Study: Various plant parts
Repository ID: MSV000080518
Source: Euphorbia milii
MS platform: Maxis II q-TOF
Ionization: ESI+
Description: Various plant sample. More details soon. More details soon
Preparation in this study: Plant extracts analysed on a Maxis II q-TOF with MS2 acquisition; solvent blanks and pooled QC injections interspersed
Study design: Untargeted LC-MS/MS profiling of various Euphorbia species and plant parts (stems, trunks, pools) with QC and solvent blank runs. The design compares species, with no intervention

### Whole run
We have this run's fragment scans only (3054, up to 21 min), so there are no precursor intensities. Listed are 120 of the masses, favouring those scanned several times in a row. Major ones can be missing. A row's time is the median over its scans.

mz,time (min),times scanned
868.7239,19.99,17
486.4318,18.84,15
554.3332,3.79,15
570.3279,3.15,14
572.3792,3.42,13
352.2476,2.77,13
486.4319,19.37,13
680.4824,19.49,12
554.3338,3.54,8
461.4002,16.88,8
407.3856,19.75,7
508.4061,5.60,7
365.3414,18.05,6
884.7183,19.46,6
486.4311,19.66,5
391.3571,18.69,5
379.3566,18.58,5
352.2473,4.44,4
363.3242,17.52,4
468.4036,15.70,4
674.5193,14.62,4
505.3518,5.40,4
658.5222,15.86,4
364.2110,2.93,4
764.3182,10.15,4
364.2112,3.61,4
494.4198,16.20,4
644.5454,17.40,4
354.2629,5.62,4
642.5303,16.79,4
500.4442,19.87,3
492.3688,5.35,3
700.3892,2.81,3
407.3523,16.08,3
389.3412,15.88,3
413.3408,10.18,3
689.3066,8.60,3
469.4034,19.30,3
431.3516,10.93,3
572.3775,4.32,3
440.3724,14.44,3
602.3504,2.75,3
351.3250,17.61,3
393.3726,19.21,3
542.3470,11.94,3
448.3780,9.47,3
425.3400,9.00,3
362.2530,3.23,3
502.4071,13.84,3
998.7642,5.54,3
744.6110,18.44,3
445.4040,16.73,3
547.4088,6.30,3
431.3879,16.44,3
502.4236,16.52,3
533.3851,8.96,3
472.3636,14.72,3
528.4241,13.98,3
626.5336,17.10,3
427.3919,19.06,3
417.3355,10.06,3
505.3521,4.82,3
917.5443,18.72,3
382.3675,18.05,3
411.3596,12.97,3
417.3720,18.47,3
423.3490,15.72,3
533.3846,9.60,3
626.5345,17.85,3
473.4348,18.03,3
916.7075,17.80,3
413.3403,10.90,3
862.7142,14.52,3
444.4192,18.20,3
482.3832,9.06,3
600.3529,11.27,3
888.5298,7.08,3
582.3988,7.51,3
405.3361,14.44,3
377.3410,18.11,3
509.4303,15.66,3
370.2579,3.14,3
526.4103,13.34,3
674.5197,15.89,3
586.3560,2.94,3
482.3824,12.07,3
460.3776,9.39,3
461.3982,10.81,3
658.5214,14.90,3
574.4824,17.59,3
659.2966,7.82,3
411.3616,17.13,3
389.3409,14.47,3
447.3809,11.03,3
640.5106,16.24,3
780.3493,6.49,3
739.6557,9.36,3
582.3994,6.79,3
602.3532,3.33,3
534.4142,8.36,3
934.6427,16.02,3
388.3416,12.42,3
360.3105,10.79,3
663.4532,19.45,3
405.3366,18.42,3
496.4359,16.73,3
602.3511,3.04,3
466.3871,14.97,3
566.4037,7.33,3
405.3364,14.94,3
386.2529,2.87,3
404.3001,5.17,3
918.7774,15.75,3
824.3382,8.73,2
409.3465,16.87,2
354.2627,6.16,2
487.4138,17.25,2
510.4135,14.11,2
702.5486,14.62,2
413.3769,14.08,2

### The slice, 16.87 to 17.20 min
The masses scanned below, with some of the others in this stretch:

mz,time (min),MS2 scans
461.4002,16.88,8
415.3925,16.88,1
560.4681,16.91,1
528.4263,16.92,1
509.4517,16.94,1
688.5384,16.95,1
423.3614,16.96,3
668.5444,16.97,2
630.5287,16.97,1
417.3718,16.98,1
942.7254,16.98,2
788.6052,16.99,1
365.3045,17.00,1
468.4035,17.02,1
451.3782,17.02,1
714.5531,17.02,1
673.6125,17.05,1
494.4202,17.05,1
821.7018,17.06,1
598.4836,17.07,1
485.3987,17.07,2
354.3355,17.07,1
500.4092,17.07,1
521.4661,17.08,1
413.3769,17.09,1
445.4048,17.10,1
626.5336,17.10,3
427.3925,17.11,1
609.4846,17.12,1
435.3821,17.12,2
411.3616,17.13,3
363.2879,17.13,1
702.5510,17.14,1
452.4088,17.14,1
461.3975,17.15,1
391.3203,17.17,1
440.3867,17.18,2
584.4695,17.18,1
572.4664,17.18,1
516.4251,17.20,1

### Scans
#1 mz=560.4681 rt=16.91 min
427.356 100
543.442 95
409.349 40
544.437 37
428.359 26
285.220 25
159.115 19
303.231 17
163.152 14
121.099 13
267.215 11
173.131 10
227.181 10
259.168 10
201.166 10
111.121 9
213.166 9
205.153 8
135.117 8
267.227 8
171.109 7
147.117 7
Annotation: Neutral losses: NH3 to 543.442. Fragments: 544.437 C34H58NO4+, 543.442 C35H59O4+, 427.356 C29H47O2+, 285.220 C20H29O+. Ion formula probably C35H62NO4+. Confidence 0.57.

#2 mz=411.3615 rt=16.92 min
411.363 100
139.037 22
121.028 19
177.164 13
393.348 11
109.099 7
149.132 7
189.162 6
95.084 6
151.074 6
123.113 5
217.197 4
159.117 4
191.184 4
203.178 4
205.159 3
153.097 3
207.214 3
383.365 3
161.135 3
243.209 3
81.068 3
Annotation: Neutral losses: H2O to 393.348, CO to 383.365. Assigned product ions: 393.348 C29H45+, 189.162 C14H21+, 177.164 C13H21+, 109.099 C8H13+. Ion formula probably C29H47O+. Confidence 0.81.

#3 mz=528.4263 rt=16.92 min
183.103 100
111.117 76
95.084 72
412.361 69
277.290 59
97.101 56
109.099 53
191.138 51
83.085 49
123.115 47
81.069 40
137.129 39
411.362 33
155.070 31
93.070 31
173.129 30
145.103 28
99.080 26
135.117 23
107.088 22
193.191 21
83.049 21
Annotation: Ion formula probably C30H58NO6+. Confidence 0.54.

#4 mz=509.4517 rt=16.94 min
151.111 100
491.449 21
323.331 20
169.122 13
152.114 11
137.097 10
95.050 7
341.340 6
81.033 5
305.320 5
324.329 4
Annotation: Ion formula probably C32H61O4+. Confidence 0.63.

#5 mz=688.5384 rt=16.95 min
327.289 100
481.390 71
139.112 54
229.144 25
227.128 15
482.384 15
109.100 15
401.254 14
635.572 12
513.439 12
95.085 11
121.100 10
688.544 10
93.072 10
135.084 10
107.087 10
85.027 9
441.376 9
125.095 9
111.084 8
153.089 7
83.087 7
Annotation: Low-mass fragments fit 107.087 C8H11+, 93.072 C7H9+, 83.087 C6H11+. Formula candidates: C38H74NO9+, score 0.25. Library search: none.

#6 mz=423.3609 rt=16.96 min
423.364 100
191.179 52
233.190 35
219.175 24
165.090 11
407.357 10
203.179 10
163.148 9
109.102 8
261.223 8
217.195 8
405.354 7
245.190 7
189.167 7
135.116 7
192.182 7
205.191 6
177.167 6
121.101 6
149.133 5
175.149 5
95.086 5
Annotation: Assigned ions: 233.190 C16H25O+, 219.175 C15H23O+, 191.179 C14H23+. Ion formula probably C30H47O+. Confidence 0.56.

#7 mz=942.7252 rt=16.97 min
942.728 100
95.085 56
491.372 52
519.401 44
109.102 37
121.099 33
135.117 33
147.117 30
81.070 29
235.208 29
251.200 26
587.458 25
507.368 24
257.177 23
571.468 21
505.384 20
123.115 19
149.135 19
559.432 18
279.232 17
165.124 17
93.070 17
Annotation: Low-mass fragments fit 135.117 C10H15+, 109.102 C8H13+, 93.070 C7H9+, 81.070 C6H9+. No formula scored well. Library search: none.

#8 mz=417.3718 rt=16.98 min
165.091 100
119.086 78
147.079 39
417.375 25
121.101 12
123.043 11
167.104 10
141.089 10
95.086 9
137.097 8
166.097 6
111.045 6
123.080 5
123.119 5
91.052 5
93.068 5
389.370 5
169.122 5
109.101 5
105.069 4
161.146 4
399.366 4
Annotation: Ion formula probably C28H49O2+. Confidence 0.69.

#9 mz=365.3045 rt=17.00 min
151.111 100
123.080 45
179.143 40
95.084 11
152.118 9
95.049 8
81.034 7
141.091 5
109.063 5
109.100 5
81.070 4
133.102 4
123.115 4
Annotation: Formula candidates: C23H41O3+, score 0.79. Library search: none. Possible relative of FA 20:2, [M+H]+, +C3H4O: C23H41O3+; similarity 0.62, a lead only.

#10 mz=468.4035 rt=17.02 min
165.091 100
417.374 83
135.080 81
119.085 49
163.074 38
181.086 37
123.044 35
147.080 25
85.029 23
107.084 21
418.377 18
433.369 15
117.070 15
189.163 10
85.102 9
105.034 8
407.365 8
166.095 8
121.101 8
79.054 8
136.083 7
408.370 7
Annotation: Neutral losses: H2O + NH3 to 433.369. Ion C28H54NO4+, likely [M+NH4]+ of C28H50O4; structure open. This scan alone may not settle the call. Confidence 0.80.

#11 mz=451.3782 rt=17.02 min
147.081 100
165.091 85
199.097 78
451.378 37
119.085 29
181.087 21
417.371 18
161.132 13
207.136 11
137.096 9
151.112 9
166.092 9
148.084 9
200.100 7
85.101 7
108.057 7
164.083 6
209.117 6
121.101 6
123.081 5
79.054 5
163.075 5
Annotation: Appears at about the same time as scan 10, and together they fit one molecule, C28H50O4, as [M+NH4]+ there and [M+H]+ here. The ion is then C28H51O4+.

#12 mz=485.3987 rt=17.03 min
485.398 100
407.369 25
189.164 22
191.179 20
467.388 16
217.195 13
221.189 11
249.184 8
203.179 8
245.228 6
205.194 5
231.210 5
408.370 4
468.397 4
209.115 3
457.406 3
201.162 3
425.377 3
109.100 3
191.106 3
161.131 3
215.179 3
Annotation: Composition C32H53O3+; not identified further. Confidence 1.00. Likely class: Prenol lipids.

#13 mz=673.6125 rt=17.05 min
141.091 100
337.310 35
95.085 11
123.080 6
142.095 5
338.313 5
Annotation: Ion formula probably C44H81O4+.

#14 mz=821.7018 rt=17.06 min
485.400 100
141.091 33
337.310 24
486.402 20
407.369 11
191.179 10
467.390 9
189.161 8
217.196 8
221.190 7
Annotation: Peaks explained: 485.400 C32H53O3+, 337.310 C22H41O2+, 141.091 C8H13O2+. Ion formula probably C54H93O5+.

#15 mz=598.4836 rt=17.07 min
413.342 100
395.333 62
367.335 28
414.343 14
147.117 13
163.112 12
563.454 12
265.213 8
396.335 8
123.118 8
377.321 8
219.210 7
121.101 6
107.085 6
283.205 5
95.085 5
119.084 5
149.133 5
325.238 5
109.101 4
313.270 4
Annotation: Low-mass fragments fit 123.118 C9H15+. Formula candidates: C38H64NO4+, score 0.58. The first would be C38H60O4 as [M+NH4]+. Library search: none.

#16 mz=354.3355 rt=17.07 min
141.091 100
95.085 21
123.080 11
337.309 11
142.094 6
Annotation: Ion formula probably C22H44NO2+. Confidence 0.80.

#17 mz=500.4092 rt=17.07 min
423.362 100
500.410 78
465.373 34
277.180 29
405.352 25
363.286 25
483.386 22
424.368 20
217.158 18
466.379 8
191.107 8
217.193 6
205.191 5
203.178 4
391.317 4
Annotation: Fragments: 465.373 C32H49O2+, 423.362 C30H47O+. Ion C32H54NO3+, likely [M+NH4]+ of C32H50O3; structure open. Confidence 0.95.

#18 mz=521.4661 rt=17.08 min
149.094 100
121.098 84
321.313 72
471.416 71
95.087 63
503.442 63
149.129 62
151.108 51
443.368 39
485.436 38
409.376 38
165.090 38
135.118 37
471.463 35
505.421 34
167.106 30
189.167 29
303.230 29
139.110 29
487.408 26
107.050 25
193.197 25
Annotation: Ion formula probably C32H61N2O3+. This ion alone may not settle the call. Confidence 0.82.

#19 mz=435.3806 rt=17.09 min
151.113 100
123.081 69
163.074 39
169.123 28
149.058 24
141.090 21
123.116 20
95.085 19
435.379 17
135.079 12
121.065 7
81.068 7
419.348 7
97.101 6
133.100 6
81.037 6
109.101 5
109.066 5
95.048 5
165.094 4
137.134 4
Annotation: Composition C28H51O3+; not identified further. This scan alone may not settle the call. Confidence 0.91.

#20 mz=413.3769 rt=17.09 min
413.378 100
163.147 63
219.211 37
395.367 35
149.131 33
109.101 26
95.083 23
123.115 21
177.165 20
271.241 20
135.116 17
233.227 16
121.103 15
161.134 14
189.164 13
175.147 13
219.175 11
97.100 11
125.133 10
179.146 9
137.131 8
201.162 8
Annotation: Fragment formulas: 395.367 C29H47+, 219.211 C16H27+, 163.147 C12H19+, 109.101 C8H13+. Ion C29H49O+, likely [M+H]+ of C29H48O; structure open. Confidence 0.73.

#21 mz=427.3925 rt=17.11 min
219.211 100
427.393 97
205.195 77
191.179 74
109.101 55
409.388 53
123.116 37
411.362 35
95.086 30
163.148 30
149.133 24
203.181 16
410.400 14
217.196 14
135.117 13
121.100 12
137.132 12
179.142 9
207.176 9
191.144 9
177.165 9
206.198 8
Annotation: Ion C30H51O+, likely [M+H]+ of C30H50O; structure open. Confidence 0.86. Likely class: Prenol lipids.

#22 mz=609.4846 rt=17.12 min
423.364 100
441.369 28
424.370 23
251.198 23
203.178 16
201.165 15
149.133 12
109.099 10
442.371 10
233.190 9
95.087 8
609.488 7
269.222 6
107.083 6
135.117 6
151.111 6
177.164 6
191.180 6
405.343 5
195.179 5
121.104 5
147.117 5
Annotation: Peaks explained: 441.369 C30H49O2+, 423.364 C30H47O+, 251.198 C16H27O2+, 203.178 C15H23+, 201.165 C15H21+, 109.099 C8H13+. Composition C40H65O4+; not identified further. Confidence 0.99.

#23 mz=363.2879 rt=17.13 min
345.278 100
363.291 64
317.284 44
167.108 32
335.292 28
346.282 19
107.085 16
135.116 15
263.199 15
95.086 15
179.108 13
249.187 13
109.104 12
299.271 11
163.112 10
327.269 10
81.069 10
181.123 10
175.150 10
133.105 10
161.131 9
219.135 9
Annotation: Neutral losses: H2O to 345.278, CO to 335.292, CH2O2 to 317.284, CH2O2 + H2O to 299.271. Ion formula probably C23H39O3+. Confidence 0.64.

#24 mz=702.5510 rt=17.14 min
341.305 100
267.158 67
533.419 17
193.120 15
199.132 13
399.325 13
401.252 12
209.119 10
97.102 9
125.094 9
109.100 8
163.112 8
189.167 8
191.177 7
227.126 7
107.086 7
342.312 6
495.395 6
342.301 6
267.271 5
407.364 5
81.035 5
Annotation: Low-mass fragments fit 107.086 C8H11+, 97.102 C7H13+. No formula scored well. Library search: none.

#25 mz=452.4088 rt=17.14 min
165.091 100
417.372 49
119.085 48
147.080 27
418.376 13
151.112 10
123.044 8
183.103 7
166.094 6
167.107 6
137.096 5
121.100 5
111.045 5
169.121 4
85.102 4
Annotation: Neutral losses: H2O + NH3 to 417.372. Ion formula probably C28H54NO3+. This ion alone may not settle the call. Confidence 0.88.

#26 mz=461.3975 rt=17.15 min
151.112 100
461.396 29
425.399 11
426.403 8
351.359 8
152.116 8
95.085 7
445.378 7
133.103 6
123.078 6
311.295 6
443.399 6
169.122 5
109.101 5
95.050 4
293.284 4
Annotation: Fragments: 351.359 C24H47O+, 151.112 C10H15O+, 123.078 C8H11O+, 95.085 C7H11+. Ion formula probably C30H53O3+. Confidence 0.81.

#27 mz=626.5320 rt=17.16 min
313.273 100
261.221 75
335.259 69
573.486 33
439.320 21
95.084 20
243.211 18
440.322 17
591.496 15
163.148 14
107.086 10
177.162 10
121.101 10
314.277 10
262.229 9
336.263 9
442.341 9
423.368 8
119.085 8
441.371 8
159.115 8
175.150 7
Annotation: Neutral losses: H2O + NH3 to 591.496. Ion formula probably C37H72NO6+.

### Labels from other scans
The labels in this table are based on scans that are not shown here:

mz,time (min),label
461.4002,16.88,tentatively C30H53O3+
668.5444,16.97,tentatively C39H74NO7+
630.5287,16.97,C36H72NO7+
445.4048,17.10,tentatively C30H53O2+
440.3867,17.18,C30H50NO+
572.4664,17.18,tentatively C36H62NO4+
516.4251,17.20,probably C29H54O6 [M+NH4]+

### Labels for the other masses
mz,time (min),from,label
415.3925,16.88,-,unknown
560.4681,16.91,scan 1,tentatively C35H62NO4+
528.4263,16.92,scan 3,tentatively C30H58NO6+
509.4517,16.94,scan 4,tentatively C32H61O4+
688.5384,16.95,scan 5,unknown
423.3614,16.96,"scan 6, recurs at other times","tentatively C30H47O+ (perhaps background, or a peak's tail)"
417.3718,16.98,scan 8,tentatively C28H49O2+
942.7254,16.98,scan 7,unknown
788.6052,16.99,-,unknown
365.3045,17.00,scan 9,unknown
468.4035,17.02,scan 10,probably C28H50O4 [M+NH4]+
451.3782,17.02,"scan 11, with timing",probably [M+H]+ of the molecule that gives 468.4035 (C28H50O4)
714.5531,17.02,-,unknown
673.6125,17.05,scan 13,tentatively C44H81O4+
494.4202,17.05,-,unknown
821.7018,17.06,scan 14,tentatively C54H93O5+
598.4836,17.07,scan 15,unknown
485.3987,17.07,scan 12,C32H53O3+
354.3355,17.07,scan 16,tentatively C22H44NO2+
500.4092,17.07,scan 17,probably C32H50O3 [M+NH4]+
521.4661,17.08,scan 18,tentatively C32H61N2O3+
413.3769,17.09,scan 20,probably C29H48O [M+H]+
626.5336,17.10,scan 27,tentatively C37H72NO6+
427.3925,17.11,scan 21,probably C30H50O [M+H]+
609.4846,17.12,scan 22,C40H65O4+
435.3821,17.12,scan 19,probably C28H51O3+
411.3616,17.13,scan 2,tentatively C29H47O+
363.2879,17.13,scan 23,tentatively C23H39O3+
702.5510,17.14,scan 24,unknown
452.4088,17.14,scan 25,tentatively C28H54NO3+
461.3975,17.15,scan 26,tentatively C30H53O3+
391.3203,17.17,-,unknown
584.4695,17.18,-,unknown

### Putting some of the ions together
- At 17.02 min, 2 masses probably come from one molecule, C28H50O4: 468.4035 [M+NH4]+ and 451.3782 [M+H]+.